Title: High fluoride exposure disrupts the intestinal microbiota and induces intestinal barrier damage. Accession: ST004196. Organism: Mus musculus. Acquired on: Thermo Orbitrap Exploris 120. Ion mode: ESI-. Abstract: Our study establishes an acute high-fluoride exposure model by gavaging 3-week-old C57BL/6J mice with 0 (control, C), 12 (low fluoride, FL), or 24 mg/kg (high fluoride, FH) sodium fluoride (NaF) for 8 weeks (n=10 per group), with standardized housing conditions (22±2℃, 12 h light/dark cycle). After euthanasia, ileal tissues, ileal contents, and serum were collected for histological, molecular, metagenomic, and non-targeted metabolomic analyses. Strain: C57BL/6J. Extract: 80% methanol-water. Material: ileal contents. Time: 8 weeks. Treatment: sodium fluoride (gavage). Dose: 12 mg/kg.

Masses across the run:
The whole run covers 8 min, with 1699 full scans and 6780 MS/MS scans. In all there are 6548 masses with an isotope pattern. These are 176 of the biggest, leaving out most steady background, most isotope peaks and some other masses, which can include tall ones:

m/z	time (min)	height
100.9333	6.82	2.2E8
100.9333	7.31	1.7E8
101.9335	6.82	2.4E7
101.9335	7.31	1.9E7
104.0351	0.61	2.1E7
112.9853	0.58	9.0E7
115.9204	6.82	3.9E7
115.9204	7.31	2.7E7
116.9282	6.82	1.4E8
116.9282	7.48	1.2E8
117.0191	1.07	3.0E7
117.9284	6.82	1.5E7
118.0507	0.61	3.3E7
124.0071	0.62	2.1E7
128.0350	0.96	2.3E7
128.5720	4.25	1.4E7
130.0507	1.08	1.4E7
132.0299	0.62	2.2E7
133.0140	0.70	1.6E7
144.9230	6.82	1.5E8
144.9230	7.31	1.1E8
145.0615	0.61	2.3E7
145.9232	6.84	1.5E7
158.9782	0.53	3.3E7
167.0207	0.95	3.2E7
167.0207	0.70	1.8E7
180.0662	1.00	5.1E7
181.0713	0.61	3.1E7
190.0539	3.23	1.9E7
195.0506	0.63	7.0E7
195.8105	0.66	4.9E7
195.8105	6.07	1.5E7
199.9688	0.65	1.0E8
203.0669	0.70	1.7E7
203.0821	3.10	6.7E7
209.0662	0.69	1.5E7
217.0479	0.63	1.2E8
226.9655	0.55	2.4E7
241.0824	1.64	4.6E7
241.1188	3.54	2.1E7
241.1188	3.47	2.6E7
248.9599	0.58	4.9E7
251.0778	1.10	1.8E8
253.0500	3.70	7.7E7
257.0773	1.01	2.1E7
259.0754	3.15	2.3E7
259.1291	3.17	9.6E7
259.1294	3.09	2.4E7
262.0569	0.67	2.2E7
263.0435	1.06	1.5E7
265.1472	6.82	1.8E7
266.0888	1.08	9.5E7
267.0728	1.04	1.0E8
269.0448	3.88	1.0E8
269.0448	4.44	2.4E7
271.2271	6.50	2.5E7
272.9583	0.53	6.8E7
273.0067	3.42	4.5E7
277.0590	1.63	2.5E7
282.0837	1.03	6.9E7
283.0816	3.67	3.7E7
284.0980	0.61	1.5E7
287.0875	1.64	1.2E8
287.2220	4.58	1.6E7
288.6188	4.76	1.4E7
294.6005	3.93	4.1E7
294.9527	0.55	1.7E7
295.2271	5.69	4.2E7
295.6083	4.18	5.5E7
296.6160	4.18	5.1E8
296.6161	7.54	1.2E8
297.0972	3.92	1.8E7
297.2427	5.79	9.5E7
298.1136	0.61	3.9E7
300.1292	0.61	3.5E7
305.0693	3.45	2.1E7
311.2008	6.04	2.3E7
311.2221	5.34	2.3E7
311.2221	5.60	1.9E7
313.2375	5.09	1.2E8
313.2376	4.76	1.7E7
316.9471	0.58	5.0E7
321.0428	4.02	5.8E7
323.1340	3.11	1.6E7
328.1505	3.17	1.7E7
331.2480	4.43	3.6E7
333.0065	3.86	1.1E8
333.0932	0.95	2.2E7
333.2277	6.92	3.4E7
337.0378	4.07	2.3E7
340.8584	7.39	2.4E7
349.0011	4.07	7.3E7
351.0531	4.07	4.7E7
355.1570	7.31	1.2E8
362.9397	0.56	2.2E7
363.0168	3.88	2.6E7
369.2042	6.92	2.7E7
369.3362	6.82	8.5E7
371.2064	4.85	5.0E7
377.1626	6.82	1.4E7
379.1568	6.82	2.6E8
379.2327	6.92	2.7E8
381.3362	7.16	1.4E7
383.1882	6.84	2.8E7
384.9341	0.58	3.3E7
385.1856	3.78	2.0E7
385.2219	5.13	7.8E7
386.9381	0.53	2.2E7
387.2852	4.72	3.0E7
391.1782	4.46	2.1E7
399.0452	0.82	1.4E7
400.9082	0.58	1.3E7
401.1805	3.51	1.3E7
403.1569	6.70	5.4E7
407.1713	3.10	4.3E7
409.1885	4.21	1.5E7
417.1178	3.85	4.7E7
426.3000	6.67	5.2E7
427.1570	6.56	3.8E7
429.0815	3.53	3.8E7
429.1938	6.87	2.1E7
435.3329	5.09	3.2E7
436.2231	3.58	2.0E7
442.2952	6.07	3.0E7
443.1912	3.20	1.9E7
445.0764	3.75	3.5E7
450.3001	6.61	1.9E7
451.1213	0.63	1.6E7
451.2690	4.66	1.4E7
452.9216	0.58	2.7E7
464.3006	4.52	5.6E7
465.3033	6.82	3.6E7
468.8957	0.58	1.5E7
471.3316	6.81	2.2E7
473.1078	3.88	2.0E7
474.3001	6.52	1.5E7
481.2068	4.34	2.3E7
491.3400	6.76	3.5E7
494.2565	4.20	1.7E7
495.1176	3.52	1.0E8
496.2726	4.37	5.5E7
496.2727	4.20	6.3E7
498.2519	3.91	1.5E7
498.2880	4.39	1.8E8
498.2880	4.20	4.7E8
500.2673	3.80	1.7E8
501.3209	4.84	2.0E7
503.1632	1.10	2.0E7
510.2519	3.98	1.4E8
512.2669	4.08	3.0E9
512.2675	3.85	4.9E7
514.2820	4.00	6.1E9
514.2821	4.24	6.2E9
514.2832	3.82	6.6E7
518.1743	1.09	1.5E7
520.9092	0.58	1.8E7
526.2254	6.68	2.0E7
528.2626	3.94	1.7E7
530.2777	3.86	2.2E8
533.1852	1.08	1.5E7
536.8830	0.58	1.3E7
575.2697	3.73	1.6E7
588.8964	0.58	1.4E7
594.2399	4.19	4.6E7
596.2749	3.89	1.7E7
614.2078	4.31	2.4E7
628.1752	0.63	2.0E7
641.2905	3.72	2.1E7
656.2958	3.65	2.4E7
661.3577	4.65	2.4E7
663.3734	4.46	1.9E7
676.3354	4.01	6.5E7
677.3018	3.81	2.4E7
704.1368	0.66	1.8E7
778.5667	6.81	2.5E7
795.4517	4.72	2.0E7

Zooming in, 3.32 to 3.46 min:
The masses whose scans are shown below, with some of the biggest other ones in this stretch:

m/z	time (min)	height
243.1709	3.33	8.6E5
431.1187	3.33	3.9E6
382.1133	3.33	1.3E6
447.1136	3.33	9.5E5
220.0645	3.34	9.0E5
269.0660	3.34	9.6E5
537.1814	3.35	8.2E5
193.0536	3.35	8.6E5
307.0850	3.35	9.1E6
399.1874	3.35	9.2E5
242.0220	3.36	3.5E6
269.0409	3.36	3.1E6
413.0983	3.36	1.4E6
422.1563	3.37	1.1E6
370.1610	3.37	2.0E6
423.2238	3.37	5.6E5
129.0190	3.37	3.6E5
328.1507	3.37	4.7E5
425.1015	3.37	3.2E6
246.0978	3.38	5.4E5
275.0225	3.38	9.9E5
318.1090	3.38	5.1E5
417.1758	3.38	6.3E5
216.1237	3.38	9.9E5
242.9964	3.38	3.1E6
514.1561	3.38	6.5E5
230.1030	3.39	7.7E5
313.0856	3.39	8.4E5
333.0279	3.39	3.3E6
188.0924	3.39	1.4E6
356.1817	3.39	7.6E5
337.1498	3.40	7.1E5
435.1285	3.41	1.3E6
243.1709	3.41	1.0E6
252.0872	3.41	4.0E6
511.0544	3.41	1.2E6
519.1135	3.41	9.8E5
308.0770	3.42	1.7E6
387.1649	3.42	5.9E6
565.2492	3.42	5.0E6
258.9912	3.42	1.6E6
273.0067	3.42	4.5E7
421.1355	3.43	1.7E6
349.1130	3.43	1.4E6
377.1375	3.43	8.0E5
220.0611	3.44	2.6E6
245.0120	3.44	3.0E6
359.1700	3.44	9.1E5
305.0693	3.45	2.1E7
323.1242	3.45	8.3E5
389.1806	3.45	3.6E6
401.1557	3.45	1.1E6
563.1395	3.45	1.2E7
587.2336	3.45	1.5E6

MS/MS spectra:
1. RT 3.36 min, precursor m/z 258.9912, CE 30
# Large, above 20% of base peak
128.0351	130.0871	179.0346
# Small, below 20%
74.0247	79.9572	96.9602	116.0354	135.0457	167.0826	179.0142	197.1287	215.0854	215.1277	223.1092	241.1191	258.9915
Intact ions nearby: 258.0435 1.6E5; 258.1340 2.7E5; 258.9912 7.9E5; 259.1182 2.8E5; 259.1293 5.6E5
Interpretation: Peaks explained: 179.0346 C9H7O4-, 135.0457 C8H7O2-. Ion C9H7O7S-, likely [M-H]- of C9H8O7S; structure open.
Chance of each structure for C9H8O7S [M-H]-:
- 2-hydroxy-3-(4-sulfooxyphenyl)prop-2-enoic acid, O=C(O)C(O)=Cc1ccc(OS(=O)(=O)O)cc1, p=7%
- caffeic acid 3-sulfate, O=C(O)C=Cc1ccc(O)c(OS(=O)(=O)O)c1, p=6%
- Caffeic acid 4-O-sulfate, O=C(O)C=Cc1ccc(OS(=O)(=O)O)c(O)c1, p=5%
- not listed, p=82%

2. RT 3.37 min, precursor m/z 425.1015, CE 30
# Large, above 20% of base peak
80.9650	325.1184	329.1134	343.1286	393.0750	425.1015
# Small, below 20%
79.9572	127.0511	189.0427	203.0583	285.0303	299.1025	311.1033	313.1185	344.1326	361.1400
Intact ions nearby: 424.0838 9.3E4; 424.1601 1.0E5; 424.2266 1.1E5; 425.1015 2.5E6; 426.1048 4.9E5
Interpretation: Ion C18H21N2O8S-, likely [M-H]- of C18H22N2O8S; structure open.

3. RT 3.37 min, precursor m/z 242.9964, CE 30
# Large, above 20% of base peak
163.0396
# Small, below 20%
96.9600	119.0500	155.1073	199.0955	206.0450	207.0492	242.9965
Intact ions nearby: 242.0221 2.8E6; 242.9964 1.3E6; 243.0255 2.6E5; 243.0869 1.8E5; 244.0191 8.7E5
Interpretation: Ion C9H7O6S-, likely [M-H]- of C9H8O6S; structure open. Class: Cinnamic acids and derivatives.

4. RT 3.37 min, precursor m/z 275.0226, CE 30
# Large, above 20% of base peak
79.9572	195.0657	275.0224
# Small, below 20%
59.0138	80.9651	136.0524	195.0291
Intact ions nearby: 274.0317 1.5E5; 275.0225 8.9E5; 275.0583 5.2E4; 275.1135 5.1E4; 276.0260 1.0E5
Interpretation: Assigned product ions: 195.0657 C10H11O4-, 80.9651 HO3S-, 59.0138 C2H3O2-. Level 2: Dihydro-ferulic acid sulfate | C10H12O7S | [M-H]- | COc1cc(CCC(=O)O)ccc1OS(=O)(=O)O. (Phenylpropanoids and polyketides > Phenylpropanoic acids)

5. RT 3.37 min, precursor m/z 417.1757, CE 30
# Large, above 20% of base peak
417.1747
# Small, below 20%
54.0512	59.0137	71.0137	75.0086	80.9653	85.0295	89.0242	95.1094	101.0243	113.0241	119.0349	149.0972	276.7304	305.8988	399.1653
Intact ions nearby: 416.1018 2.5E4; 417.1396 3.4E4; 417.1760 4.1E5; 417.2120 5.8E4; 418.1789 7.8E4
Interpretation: Ion C19H29O10-, likely [M-H]- of C19H30O10; structure open.

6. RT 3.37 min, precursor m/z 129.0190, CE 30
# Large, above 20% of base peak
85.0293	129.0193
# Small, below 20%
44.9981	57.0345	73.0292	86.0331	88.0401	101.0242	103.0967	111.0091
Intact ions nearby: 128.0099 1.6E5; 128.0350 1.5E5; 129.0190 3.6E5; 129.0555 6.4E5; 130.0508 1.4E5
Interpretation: Peaks explained: 101.0242 C4H5O3-, 85.0293 C4H5O2-, 44.9981 CHO2-. Ion C5H5O4-, likely [M-H]- of C5H6O4; structure open.
Chance of each structure for C5H6O4 [M-H]-:
- Citraconic acid, CC(=CC(=O)O)C(=O)O, p=34%
- 2-methyl-3,4-dioxobutanoic acid, CC(C(=O)O)C(=O)C=O, p=7%
- O=C1CCC(C(=O)O)O1, p=4%
- 2,5-dioxopentanoic acid, O=CCCC(=O)C(=O)O, p=4%
- not listed, p=51%

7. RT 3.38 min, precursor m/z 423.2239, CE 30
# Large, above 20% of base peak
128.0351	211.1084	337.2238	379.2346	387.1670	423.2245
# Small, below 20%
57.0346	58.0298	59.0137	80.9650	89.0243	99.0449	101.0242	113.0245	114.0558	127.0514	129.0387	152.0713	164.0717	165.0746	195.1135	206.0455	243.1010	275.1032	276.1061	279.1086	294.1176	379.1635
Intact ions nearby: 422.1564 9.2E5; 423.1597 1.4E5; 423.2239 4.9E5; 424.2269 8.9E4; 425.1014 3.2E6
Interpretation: Mass differences fit CO2 to 379.2346, C3H2O3 to 337.2238. Tentative composition C20H31N4O6-.

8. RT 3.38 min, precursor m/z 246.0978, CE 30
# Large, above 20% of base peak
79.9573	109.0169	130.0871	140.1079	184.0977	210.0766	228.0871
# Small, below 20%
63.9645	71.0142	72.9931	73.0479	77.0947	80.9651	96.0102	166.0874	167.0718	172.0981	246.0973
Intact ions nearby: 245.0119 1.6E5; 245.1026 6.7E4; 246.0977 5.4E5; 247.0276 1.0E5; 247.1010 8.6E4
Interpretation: Fragment formulas: 210.0766 C10H12NO4-, 184.0977 C9H14NO3-, 130.0871 C6H12NO2-. Ion C10H16NO6-, likely [M-H]- of C10H17NO6; structure open. Class: Carboxylic acids and derivatives.
Chance of each structure for C10H17NO6 [M-H]-:
- CCC(C)C(NC(=O)CC(O)C(=O)O)C(=O)O, p=23%
- CCC(C)C(NC(=O)C(O)CC(=O)O)C(=O)O (in silico), p=5%
- not listed, p=72%

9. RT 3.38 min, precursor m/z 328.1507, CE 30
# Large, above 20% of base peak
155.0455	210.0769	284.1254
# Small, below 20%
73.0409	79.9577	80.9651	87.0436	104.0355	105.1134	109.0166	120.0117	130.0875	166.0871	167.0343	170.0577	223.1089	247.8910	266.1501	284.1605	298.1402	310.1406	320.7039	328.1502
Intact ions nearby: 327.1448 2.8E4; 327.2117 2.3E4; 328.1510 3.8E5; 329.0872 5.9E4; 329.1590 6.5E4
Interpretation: Tentative composition C14H22N3O6-. Another ion of the same compound would help confirm this.

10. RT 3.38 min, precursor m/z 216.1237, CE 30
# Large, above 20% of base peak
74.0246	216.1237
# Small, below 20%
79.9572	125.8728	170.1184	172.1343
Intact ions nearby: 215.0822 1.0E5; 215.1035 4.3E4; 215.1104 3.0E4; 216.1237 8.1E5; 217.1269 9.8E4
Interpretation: Assigned product ions: 170.1184 C9H16NO2-, 74.0246 C2H4NO2-. Ion C10H18NO4-, likely [M-H]- of C10H19NO4; structure open. Class: Carboxylic acids and derivatives.
Chance of each structure for C10H19NO4 [M-H]-:
- 2-(7-hydroxyoctanoylamino)acetic acid, CC(O)CCCCCC(=O)NCC(=O)O (in silico), p=21%
- not listed, p=79%

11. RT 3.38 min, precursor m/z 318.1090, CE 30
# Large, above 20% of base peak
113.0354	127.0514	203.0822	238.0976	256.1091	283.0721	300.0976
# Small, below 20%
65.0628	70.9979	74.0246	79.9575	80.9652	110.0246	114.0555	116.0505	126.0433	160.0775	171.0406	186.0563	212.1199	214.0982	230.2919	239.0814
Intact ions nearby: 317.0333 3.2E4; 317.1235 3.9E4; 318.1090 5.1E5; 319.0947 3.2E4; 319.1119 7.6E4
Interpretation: Mass differences fit H2O to 300.0976, H2O + NH3 to 283.0721. [M-H]- of C15H17N3O5; probably aspartyltryptophan, NC(CC(=O)O)C(=O)NC(Cc1c[nH]c2ccccc12)C(=O)O or a near isomer. Class: Carboxylic acids and derivatives.

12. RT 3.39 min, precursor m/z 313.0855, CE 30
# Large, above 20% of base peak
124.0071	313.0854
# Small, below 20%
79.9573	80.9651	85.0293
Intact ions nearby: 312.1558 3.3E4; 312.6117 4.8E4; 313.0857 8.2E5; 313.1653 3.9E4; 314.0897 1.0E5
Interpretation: Fragments: 124.0071 C2H6NO3S-, 80.9651 HO3S-. Ion C13H17N2O5S-, likely [M-H]- of C13H18N2O5S; structure open.
Chance of each structure for C13H18N2O5S [M-H]-:
- 2-[(2-acetamido-3-phenylpropanoyl)amino]ethanesulfonic acid, CC(=O)NC(Cc1ccccc1)C(=O)NCCS(=O)(=O)O (in silico), p=15%
- not listed, p=85%

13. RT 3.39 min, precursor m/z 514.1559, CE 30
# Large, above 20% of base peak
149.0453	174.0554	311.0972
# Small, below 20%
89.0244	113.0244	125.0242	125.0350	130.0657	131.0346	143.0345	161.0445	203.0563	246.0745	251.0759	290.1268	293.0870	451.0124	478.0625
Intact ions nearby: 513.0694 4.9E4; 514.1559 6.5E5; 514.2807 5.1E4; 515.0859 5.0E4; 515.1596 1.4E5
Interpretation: Ion formula C22H28NO13-; adduct and structure open. Class: Indoles and derivatives.

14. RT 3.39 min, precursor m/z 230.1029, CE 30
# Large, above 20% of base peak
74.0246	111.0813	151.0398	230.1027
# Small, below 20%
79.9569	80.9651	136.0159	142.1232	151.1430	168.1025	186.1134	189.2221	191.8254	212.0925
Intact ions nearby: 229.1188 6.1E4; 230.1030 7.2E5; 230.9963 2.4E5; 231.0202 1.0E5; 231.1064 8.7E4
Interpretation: Fragment formulas: 111.0813 C7H11O-, 74.0246 C2H4NO2-. [M-H]- of C10H17NO5. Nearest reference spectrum Suberyl glycine, O=C(O)CCCCCCC(=O)NCC(=O)O; the fit is partial, so an isomer is as likely. (Organic acids and derivatives / Carboxylic acids and derivatives)

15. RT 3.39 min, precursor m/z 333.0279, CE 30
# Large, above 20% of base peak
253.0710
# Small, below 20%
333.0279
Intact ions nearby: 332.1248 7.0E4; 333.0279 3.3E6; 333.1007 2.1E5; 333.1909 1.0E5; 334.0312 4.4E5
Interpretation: Ion C12H13O9S-, likely [M-H]- of C12H14O9S; structure open.
Chance of each structure for C12H14O9S [M-H]-:
- O=C(C=Cc1ccc(O)c(O)c1)OCC(CO)OS(=O)(=O)O (in silico), p=7%
- O=C(C=Cc1ccc(O)c(O)c1)OCC(O)COS(=O)(=O)O (in silico), p=5%
- not listed, p=88%

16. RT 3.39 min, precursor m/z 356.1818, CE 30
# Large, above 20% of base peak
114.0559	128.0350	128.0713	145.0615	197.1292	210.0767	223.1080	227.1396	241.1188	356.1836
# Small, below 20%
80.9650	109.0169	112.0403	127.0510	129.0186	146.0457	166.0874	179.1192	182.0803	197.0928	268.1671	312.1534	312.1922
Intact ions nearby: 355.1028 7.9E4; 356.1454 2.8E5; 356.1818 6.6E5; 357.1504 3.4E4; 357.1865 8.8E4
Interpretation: Fragment formulas: 241.1188 C11H17N2O4-, 227.1396 C11H19N2O3-, 223.1080 C11H15N2O3-, 145.0615 C5H9N2O3-, 128.0713 C6H10NO2-, 114.0559 C5H8NO2-. Ion C16H26N3O6-, likely [M-H]- of C16H27N3O6; structure open. Class: Carboxylic acids and derivatives.
Chance of each structure for C16H27N3O6 [M-H]-:
- Glu-Leu-Pro, CC(C)CC(NC(=O)C(N)CCC(=O)O)C(=O)N1CCCC1C(=O)O, p=9%
- Glu-Ile-Pro, CCC(C)C(NC(=O)C(N)CCC(=O)O)C(=O)N1CCCC1C(=O)O, p=6%
- not listed, p=85%

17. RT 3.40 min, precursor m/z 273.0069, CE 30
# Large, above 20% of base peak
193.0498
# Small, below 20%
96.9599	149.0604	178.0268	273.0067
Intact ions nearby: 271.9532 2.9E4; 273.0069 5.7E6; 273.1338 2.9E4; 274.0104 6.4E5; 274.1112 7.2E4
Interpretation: Ion C10H9O7S-, likely [M-H]- of C10H10O7S; structure open. Class: Cinnamic acids and derivatives.
Chance of each structure for C10H10O7S [M-H]-:
- ferulic acid 4-sulfate, COc1cc(C=CC(=O)O)ccc1OS(=O)(=O)O, p=48%
- Isoferulic acid 3-sulfate, COc1ccc(C=CC(=O)O)cc1OS(=O)(=O)O, p=9%
- not listed, p=43%

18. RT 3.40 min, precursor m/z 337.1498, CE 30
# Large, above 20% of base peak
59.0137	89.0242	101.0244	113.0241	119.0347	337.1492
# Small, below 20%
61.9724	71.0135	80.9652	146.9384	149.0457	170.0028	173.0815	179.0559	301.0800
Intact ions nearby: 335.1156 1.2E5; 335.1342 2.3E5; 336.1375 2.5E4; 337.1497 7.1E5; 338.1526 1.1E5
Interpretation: Ion formula C14H25O9-; adduct and structure open.

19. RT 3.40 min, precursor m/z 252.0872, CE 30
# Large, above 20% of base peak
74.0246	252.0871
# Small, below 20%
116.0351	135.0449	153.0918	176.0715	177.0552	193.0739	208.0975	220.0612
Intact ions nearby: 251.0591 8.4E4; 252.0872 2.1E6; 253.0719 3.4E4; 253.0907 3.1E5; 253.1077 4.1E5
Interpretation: Fragment formulas: 208.0975 C11H14NO3-, 74.0246 C2H4NO2-. Ion C12H14NO5-, likely [M-H]- of C12H15NO5; structure open. Class: Carboxylic acids and derivatives.
Chance of each structure for C12H15NO5 [M-H]-:
- 2-[3-(3-hydroxy-4-methoxyphenyl)propanoylamino]acetic acid, COc1ccc(CCC(=O)NCC(=O)O)cc1O (in silico), p=7%
- 2-[3-(4-hydroxy-3-methoxyphenyl)propanoylamino]acetic acid, COc1cc(CCC(=O)NCC(=O)O)ccc1O (in silico), p=4%
- not listed, p=89%

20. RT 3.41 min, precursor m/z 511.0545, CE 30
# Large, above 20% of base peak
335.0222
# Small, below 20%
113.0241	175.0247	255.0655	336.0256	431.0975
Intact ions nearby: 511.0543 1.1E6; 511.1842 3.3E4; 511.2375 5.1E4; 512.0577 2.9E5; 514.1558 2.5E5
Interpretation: Ion C21H19O13S-, likely [M-H]- of C21H20O13S; structure open.

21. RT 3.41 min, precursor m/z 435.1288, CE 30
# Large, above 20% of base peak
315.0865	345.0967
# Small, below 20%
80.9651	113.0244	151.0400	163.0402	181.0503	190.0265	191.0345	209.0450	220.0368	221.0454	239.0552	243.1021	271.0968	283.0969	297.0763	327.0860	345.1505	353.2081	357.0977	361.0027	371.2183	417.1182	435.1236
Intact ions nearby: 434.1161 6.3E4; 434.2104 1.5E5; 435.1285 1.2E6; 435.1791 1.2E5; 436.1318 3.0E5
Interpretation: Fragments: 345.0967 C18H17O7-, 315.0865 C17H15O6-, 297.0763 C17H13O5-, 209.0450 C10H9O5-. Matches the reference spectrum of Coatlin A. Formula C21H24O10, ion [M-H]-, structure O=C(c1ccc(O)c(C2OC(CO)C(O)C(O)C2O)c1O)C(O)Cc1ccc(O)cc1. No standard was run, so an isomer is possible. (Phenylpropanoids and polyketides > Linear 1,3-diarylpropanoids)

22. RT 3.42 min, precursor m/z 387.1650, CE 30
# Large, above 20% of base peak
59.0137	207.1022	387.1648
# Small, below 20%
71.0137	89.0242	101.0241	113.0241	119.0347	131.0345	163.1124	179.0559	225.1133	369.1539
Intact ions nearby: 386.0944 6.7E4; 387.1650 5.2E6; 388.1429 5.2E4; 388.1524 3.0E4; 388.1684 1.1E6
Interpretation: Assigned product ions: 207.1022 C12H15O3-, 59.0137 C2H3O2-. Ion formula C18H27O9-; adduct and structure open. Class: Fatty Acyls.

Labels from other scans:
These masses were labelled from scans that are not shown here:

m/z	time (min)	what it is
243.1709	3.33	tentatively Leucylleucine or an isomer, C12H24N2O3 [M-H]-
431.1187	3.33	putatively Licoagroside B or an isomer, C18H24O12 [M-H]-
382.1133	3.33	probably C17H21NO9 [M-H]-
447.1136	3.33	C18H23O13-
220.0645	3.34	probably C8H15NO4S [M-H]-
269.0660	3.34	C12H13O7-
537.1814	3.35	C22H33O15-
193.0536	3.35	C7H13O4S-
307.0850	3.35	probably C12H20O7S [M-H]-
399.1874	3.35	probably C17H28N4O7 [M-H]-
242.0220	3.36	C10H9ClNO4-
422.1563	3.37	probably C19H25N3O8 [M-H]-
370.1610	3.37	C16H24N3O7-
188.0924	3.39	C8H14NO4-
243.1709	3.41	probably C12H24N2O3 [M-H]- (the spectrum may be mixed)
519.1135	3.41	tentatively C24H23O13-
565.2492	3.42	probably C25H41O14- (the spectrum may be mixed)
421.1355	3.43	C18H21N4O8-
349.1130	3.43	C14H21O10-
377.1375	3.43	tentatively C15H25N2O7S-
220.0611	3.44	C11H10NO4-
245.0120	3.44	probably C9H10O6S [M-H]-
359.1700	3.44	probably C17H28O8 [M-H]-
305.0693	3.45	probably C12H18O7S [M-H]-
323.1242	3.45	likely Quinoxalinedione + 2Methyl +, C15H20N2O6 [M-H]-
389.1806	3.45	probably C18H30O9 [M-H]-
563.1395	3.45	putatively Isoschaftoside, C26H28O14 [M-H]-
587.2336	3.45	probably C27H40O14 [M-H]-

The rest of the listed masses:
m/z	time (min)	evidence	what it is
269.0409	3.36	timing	probably [M+NO3]- of the molecule that gives 242.0220 (C10H9NO4)
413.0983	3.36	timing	probably [2M-H]- of the molecule that gives 242.0220 (C10H9NO4)
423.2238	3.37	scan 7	tentatively C20H31N4O6-
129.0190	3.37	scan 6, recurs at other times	probably C5H6O4 [M-H]- (perhaps background, or a peak's tail)
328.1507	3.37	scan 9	tentatively C14H22N3O6-
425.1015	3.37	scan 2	probably C18H22N2O8S [M-H]-
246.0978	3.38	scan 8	probably C10H17NO6 [M-H]-
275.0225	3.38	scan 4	putatively Dihydro-ferulic acid sulfate, C10H12O7S [M-H]-
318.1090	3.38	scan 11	likely aspartyltryptophan or an isomer, C15H17N3O5 [M-H]-
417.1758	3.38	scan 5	probably C19H30O10 [M-H]-
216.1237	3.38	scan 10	probably C10H19NO4 [M-H]-
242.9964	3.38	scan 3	probably C9H8O6S [M-H]-
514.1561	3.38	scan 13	C22H28NO13-
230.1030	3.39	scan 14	tentatively Suberyl glycine or an isomer, C10H17NO5 [M-H]-
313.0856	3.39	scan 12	probably C13H18N2O5S [M-H]-
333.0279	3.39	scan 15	probably C12H14O9S [M-H]-
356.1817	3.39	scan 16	probably C16H27N3O6 [M-H]-
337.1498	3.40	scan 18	C14H25O9-
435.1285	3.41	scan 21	putatively Coatlin A, C21H24O10 [M-H]-
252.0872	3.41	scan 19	probably C12H15NO5 [M-H]-
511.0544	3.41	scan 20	probably C21H20O13S [M-H]-
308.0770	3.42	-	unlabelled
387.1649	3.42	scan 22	C18H27O9-
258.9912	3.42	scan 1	probably C9H8O7S [M-H]-
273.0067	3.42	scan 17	probably C10H10O7S [M-H]-
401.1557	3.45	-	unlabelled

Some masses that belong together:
- At 3.36 min, 3 masses probably come from one molecule, C10H9NO4: 242.0220 [M+Cl]-, 269.0409 [M+NO3]- and 413.0983 [2M-H]-.